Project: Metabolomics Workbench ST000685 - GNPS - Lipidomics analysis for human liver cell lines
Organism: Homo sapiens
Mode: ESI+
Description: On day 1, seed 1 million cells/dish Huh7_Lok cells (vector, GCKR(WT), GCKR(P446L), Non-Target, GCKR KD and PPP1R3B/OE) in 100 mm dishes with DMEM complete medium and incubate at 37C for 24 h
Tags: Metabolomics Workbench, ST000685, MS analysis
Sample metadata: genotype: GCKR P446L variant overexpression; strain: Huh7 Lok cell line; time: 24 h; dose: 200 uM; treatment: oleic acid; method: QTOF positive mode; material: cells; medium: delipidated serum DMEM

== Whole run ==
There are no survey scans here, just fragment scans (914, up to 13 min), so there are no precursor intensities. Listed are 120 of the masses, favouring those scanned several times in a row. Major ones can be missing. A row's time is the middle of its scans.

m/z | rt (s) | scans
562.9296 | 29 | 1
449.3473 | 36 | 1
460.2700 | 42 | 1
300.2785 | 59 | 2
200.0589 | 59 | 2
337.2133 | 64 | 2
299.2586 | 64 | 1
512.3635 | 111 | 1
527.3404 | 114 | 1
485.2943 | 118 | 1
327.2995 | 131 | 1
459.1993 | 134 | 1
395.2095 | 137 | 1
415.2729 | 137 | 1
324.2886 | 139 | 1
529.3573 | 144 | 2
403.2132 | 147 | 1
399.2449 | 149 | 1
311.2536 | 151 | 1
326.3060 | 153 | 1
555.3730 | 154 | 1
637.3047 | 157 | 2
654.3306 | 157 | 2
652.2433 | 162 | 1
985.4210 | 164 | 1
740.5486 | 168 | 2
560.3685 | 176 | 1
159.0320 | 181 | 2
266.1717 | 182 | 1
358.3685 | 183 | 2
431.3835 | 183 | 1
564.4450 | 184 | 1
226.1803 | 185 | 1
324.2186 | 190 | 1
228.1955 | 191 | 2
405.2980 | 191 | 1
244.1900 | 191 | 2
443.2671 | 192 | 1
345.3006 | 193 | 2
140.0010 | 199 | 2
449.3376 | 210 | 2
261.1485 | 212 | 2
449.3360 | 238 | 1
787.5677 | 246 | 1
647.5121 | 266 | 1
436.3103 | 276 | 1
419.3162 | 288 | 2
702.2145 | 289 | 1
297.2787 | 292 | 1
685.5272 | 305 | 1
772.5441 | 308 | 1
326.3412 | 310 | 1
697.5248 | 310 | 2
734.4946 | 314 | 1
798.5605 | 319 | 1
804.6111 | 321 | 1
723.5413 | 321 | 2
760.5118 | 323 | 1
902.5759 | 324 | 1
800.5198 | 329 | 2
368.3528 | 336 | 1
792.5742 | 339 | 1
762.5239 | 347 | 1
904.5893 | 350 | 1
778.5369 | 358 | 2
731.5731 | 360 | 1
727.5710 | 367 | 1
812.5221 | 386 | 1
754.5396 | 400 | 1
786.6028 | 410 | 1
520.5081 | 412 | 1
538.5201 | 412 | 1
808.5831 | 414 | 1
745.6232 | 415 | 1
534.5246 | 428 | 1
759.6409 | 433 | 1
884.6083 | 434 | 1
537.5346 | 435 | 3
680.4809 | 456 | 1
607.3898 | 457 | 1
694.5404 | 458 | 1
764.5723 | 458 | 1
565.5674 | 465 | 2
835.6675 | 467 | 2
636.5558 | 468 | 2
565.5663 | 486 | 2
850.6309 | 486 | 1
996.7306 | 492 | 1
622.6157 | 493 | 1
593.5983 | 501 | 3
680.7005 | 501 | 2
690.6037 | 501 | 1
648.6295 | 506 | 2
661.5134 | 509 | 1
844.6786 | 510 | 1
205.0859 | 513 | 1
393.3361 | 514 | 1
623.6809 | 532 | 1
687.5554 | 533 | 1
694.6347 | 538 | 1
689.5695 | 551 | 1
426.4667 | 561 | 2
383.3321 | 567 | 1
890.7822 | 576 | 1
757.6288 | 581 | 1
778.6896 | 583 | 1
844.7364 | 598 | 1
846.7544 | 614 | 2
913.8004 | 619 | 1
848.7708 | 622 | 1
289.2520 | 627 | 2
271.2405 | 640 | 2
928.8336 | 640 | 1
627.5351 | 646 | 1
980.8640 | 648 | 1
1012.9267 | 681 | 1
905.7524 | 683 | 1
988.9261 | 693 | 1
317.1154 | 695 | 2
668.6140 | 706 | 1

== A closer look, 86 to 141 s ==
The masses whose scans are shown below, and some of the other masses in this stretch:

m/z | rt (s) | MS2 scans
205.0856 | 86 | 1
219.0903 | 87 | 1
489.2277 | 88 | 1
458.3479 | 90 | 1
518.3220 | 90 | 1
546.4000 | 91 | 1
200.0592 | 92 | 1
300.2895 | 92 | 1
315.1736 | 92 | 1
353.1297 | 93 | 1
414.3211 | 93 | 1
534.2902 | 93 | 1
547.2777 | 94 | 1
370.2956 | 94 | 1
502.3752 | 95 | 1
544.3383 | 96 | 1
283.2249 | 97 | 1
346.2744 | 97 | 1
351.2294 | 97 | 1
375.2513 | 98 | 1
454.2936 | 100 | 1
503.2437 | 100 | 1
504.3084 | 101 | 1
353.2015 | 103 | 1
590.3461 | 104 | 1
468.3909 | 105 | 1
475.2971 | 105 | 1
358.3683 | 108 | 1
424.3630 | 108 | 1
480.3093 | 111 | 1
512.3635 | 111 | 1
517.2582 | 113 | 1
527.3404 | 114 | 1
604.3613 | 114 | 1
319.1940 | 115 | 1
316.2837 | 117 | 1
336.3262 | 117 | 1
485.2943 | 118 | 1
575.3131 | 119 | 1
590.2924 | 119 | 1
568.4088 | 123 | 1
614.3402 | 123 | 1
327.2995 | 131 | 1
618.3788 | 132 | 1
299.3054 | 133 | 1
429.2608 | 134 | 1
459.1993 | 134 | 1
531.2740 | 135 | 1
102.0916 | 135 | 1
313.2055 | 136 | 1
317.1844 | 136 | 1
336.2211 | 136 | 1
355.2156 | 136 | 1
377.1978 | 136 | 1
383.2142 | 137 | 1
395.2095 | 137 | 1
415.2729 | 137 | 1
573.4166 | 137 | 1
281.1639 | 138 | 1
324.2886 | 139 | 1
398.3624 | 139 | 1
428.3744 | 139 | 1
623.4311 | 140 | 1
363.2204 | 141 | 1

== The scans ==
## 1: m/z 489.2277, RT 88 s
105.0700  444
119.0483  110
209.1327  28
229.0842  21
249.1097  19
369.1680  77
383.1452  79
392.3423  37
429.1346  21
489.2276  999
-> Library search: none. Candidate ion formulas, none certain: C27H37O6S+ 0.10. Low-mass fragments fit 105.0700 C8H9+.

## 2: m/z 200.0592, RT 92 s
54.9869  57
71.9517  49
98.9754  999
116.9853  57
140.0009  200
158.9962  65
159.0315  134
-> Reads as calcium adduct ion (CaC7H14NO3+). Confidence 0.58.

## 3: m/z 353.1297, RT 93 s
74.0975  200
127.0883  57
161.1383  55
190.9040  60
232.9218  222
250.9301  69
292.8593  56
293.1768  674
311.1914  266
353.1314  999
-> Tentative composition C23H22KO+. This ion alone may not settle the call.

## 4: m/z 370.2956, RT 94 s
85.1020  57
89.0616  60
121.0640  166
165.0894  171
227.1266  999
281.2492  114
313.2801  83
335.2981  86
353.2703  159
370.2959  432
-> [M+NH4]+ of C21H36O4; a weak lead is CCCCCCC(C)(C)c1ccc(OCCOCCOCCO)cc1 or something close to it. Confidence 0.51.
Peak formulas, by exact mass: 370.2959 = C21H40NO4+ (precursor); 227.1266 = C12H19O4+; 165.0894 = C10H13O2+; 121.0640 = C8H9O+; 85.1020 = C6H13+
Candidates for C21H36O4 [M+NH4]+, with the chance of each: 43% CCCCCCC(C)(C)c1ccc(OCCOCCOCCO)cc1; 3% 2-[2-[2-(4-nonylphenoxy)ethoxy]ethoxy]ethanol, CCCCCCCCCc1ccc(OCCOCCOCCO)cc1; 54% other

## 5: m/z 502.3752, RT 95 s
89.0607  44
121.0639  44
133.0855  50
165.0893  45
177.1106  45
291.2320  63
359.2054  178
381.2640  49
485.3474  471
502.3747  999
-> Likely formula C27H48O7 ([M+NH4]+, ion C27H52NO7+). Confidence 0.88.
Peak formulas, by exact mass: 502.3747 = C27H52NO7+ (precursor); 485.3474 = C27H49O7+; 359.2054 = C18H31O7+; 165.0893 = C10H13O2+; 121.0639 = C8H9O+
Candidates for C27H48O7 [M+NH4]+, with the chance of each: 13% CCCCCCC(C)(C)c1ccc(OCCOCCOCCOCCOCCOCCO)cc1; 12% CCCCCCCCCc1ccc(OCCOCCOCCOCCOCCOCCO)cc1; 75% other

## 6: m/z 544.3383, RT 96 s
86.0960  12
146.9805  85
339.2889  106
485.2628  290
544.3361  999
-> Likely formula C26H52NO7P ([M+Na]+, ion C26H52NNaO7P+). Confidence 0.98. Class: Glycerophospholipids.
Peak formulas, by exact mass: 544.3361 = C26H52NNaO7P+ (precursor); 485.2628 = C23H43NaO7P+; 339.2889 = C21H39O3+; 146.9805 = C2H5NaO4P+; 86.0960 = C5H12N+

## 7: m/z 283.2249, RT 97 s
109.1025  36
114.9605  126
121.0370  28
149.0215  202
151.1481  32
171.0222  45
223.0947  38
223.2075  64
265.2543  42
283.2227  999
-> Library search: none. Formula: undetermined. Low-mass fragments fit 151.1481 C11H19+.

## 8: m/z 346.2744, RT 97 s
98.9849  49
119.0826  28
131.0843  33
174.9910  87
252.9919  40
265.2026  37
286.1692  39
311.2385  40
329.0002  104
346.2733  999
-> Tentative composition C22H36NO2+. This scan alone may not settle the call.

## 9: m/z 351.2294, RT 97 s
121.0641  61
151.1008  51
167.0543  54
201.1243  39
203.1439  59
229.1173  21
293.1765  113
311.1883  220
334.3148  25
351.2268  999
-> Tentative composition C22H32NaO2+. This ion alone may not settle the call.

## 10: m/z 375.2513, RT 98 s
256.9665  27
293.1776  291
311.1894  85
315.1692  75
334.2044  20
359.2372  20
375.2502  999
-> Comes out with scan 4, and the two masses fit one molecule, C21H36O4, as [M+NH4]+ there and [M+Na]+ here. So this ion is probably C21H36NaO4+.

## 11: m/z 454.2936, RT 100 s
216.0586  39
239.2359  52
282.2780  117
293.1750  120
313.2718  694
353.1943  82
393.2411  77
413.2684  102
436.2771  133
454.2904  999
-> Lipid: LPE 16:0 (C21H44NO7P, [M+H]+).
Peak formulas, by exact mass: 454.2904 = C21H45NO7P+ (precursor); 393.2411 = C19H38O6P+; 313.2718 = C19H37O3+; 282.2780 = C18H36NO+; 239.2359 = C16H31O+

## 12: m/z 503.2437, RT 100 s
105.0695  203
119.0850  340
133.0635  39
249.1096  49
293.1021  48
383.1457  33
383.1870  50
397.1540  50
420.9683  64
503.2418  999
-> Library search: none. Formula: undetermined. Low-mass fragments fit 119.0850 C9H11+, 105.0695 C8H9+.

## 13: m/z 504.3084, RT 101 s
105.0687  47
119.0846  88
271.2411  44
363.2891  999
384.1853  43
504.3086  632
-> LPE 20:3, C25H46NO7P, [M+H]+; lysophosphatidylethanolamine by its class-specific fragments.
Peak formulas, by exact mass: 504.3086 = C25H47NO7P+ (precursor); 363.2891 = C23H39O3+; 271.2411 = C20H31+; 119.0846 = C9H11+; 105.0687 = C8H9+

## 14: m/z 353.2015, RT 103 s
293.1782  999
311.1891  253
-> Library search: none. Formula: undetermined. Neutral losses: C2H2O to 311.1891, C2H4O2 to 293.1782.

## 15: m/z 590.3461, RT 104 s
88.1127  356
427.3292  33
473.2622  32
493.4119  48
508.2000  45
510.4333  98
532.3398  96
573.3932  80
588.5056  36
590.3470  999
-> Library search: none. Candidate ion formulas, none certain: C29H53NO9P+ 0.16. Low-mass fragments fit 88.1127 C5H14N+.

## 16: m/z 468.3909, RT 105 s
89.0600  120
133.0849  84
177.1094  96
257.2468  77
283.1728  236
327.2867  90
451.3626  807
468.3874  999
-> Likely formula C24H50O7 ([M+NH4]+, ion C24H54NO7+). Confidence 0.93. Class: Organooxygen compounds.
Peak formulas, by exact mass: 468.3874 = C24H54NO7+ (precursor); 451.3626 = C24H51O7+; 283.1728 = C12H27O7+; 257.2468 = C16H33O2+
Candidates for C24H50O7 [M+NH4]+, with the chance of each: 45% Hexaethylene glycol monododecyl ether, CCCCCCCCCCCCOCCOCCOCCOCCOCCOCCO; 4% CCCCCCCCCCC(C)OCCOCCOCCOCCOCCOCCO (in silico); 3% CCCCCCCC(CCCC)OCCOCCOCCOCCOCCOCCO; 48% other

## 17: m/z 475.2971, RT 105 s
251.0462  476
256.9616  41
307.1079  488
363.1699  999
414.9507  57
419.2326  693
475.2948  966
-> Likely formula C28H43O4P ([M+H]+, ion C28H44O4P+). Confidence 0.98. Class: Organic phosphoric acids and derivatives.
Peak formulas, by exact mass: 475.2948 = C28H44O4P+ (precursor); 419.2326 = C24H36O4P+; 363.1699 = C20H28O4P+; 307.1079 = C16H20O4P+; 251.0462 = C12H12O4P+
Candidates for C28H43O4P [M+H]+, with the chance of each: 42% bis(2,4-ditert-butylphenyl) hydrogen phosphate, CC(C)(C)c1ccc(OP(=O)(O)Oc2ccc(C(C)(C)C)cc2C(C)(C)C)c(C(C)(C)C)c1; 58% other

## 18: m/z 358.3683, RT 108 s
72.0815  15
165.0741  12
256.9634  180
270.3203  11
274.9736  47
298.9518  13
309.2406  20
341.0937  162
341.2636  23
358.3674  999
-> Tentative composition C22H48NO2+.

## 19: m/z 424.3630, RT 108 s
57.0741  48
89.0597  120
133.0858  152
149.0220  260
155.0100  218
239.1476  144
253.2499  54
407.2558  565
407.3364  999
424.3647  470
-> Likely Laureth-5, CCCCCCCCCCCCOCCOCCOCCOCCOCCO or a close isomer (C22H46O6, [M+NH4]+). Confidence 0.76. Class: Organooxygen compounds.
Peak formulas, by exact mass: 424.3647 = C22H50NO6+ (precursor); 407.3364 = C22H47O6+; 239.1476 = C10H23O6+

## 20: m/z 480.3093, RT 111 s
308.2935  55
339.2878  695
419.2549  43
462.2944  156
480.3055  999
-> LPE 18:1, C23H46NO7P, [M+H]+; lysophosphatidylethanolamine by its class-specific fragments.
Peak formulas, by exact mass: 480.3055 = C23H47NO7P+ (precursor); 462.2944 = C23H45NO6P+; 419.2549 = C21H40O6P+; 339.2878 = C21H39O3+; 308.2935 = C20H38NO+

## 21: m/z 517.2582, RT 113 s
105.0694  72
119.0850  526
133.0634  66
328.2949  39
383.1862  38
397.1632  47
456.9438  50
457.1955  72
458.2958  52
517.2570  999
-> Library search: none. Formula: undetermined. Low-mass fragments fit 119.0850 C9H11+, 105.0694 C8H9+.

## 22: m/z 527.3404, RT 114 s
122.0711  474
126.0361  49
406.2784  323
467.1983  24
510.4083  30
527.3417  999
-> Likely formula C30H47N4O2S ([M]+, ion C30H47N4O2S+). Confidence 0.92. Class: Diazines.
Peak formulas, by exact mass: 527.3417 = C30H47N4O2S+ (precursor); 406.2784 = C24H40NO2S+; 126.0361 = C6H8NS+; 122.0711 = C6H8N3+
Candidates for C30H47N4O2S [M]+, with the chance of each: 13% CCCCCC=CCC=CCCCCCCCC(=O)OCCc1sc[n+](Cc2cnc(C)nc2N)c1C (in silico); 6% CCCCCC=CCC=CCCCCCCCC(=O)Nc1nc(C)ncc1C[n+]1csc(CCO)c1C (in silico); 81% other

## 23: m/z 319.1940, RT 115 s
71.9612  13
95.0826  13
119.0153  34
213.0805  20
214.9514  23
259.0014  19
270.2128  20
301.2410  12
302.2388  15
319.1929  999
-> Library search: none. Formula: undetermined.

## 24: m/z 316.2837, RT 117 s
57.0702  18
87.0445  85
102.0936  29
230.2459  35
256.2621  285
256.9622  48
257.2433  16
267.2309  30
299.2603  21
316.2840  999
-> Tentative composition C18H38NO3+. This ion alone may not settle the call. Confidence 0.55.
Peak formulas, by exact mass: 316.2840 = C18H38NO3+ (precursor); 267.2309 = C17H31O2+; 256.2621 = C16H34NO+; 230.2459 = C14H32NO+; 87.0445 = C4H7O2+; 57.0702 = C4H9+

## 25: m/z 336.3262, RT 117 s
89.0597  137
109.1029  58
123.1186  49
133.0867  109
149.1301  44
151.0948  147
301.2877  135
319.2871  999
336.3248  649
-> Tentative composition C22H42NO+.

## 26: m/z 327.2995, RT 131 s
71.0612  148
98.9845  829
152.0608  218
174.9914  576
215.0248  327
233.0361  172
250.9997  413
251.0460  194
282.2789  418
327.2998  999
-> Tentative composition C19H39N2O2+. This spectrum alone may not be enough to confirm it.

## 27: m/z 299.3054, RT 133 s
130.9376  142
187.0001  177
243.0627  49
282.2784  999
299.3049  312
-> Likely formula C18H38N2O ([M+H]+, ion C18H39N2O+). Confidence 0.70.
Peak formulas, by exact mass: 299.3049 = C18H39N2O+ (precursor); 282.2784 = C18H36NO+
Candidates for C18H38N2O [M+H]+, with the chance of each: 25% N-(2-aminoethyl)hexadecanamide, CCCCCCCCCCCCCCCC(=O)NCCN; 7% CCCCCCCCCCCCCCC(=O)NCCCN (in silico); 68% other

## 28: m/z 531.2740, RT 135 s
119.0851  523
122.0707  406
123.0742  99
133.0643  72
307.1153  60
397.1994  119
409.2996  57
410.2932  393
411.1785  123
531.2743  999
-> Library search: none. Formula: undetermined. Low-mass fragments fit 119.0851 C9H11+.

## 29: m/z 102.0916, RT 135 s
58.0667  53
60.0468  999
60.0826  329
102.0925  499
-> Tentative composition C5H12NO+.

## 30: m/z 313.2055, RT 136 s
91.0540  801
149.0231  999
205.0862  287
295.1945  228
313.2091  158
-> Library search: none. Formula: undetermined. Neutral losses: H2O to 295.1945. Low-mass fragments fit 91.0540 C7H7+.

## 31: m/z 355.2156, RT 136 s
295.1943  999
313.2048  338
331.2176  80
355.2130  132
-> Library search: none. Formula: undetermined. Neutral losses: C2H2O to 313.2048, C2H4O2 to 295.1943.

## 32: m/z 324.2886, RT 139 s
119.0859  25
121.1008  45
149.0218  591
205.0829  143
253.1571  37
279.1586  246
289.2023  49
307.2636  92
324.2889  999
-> Tentative composition C20H38NO2+. This scan alone may not settle the call.

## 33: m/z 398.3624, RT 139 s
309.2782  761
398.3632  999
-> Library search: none. Candidate ion formulas, none certain: C24H48NO3+ 0.74. If right, neutral C24H47NO3, [M+H]+.

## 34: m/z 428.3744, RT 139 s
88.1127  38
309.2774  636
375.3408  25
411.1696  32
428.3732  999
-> Tentative composition C25H50NO4+. This scan alone may not settle the call. Confidence 0.74.
Peak formulas, by exact mass: 428.3732 = C25H50NO4+ (precursor); 309.2774 = C20H37O2+; 88.1127 = C5H14N+

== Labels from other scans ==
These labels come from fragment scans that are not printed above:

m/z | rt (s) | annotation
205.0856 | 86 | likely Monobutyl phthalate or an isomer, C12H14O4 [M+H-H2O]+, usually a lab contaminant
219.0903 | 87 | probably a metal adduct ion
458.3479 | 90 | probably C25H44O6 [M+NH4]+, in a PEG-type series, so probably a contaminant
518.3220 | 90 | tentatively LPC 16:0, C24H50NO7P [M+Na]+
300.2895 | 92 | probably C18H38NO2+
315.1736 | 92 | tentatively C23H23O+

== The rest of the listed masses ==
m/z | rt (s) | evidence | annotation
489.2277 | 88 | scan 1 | unassigned
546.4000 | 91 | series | likely an ethoxylated polymer, one of a series with steps of C2H4O
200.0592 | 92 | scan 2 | probably a calcium adduct ion
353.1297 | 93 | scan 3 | tentatively C23H22KO+
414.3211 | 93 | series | likely an ethoxylated polymer, one of a series with steps of C2H4O
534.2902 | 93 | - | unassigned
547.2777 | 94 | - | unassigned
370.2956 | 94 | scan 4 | tentatively CCCCCCC(C)(C)c1ccc(OCCOCCOCCO)cc1 or an isomer, C21H36O4 [M+NH4]+, usually a lab contaminant
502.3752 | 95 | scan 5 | probably C27H48O7 [M+NH4]+, in a PEG-type series, so probably a contaminant
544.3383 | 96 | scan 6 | probably C26H52NO7P [M+Na]+
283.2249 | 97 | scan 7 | unassigned
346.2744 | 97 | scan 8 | tentatively C22H36NO2+
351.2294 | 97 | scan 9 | tentatively C22H32NaO2+
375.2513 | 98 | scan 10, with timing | probably [M+Na]+ of the molecule that gives 370.2956 (tentatively CCCCCCC(C)(C)c1ccc(OCCOCCOCCO)cc1 or an isomer), usually a lab contaminant
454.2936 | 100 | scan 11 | LPE 16:0, C21H44NO7P [M+H]+
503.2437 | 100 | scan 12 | unassigned
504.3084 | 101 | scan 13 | LPE 20:3, C25H46NO7P [M+H]+
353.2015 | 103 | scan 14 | unassigned
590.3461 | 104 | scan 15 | unassigned
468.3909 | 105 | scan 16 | probably C24H50O7 [M+NH4]+
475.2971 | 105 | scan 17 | probably C28H43O4P [M+H]+
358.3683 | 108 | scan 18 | tentatively C22H48NO2+
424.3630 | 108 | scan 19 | likely Laureth-5 or an isomer, C22H46O6 [M+NH4]+, usually a lab contaminant
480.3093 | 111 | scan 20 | LPE 18:1, C23H46NO7P [M+H]+
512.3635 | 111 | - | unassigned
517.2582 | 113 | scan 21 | unassigned
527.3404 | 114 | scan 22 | probably C30H47N4O2S [M]+
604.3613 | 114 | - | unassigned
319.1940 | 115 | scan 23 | unassigned
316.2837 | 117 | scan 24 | tentatively C18H38NO3+
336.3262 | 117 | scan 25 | tentatively C22H42NO+
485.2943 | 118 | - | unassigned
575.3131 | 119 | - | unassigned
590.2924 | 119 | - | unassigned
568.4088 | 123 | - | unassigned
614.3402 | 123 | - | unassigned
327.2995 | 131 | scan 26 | tentatively C19H39N2O2+
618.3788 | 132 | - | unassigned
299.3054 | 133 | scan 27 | probably C18H38N2O [M+H]+
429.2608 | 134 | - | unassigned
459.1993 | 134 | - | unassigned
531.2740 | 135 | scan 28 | unassigned
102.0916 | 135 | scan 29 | tentatively C5H12NO+
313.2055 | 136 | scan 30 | unassigned
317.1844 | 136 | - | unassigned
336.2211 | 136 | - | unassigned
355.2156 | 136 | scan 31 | unassigned
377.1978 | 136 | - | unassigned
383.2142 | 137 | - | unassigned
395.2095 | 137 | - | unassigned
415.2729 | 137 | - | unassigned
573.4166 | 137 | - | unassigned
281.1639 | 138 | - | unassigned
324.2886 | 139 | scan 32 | tentatively C20H38NO2+
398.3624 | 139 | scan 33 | unassigned
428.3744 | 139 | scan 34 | tentatively C25H50NO4+
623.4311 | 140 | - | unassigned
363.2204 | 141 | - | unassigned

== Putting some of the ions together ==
- At 94 s, 2 masses probably come from one molecule, tentatively CCCCCCC(C)(C)c1ccc(OCCOCCOCCO)cc1 or an isomer (C21H36O4), usually a lab contaminant: 370.2956 [M+NH4]+ and 375.2513 [M+Na]+.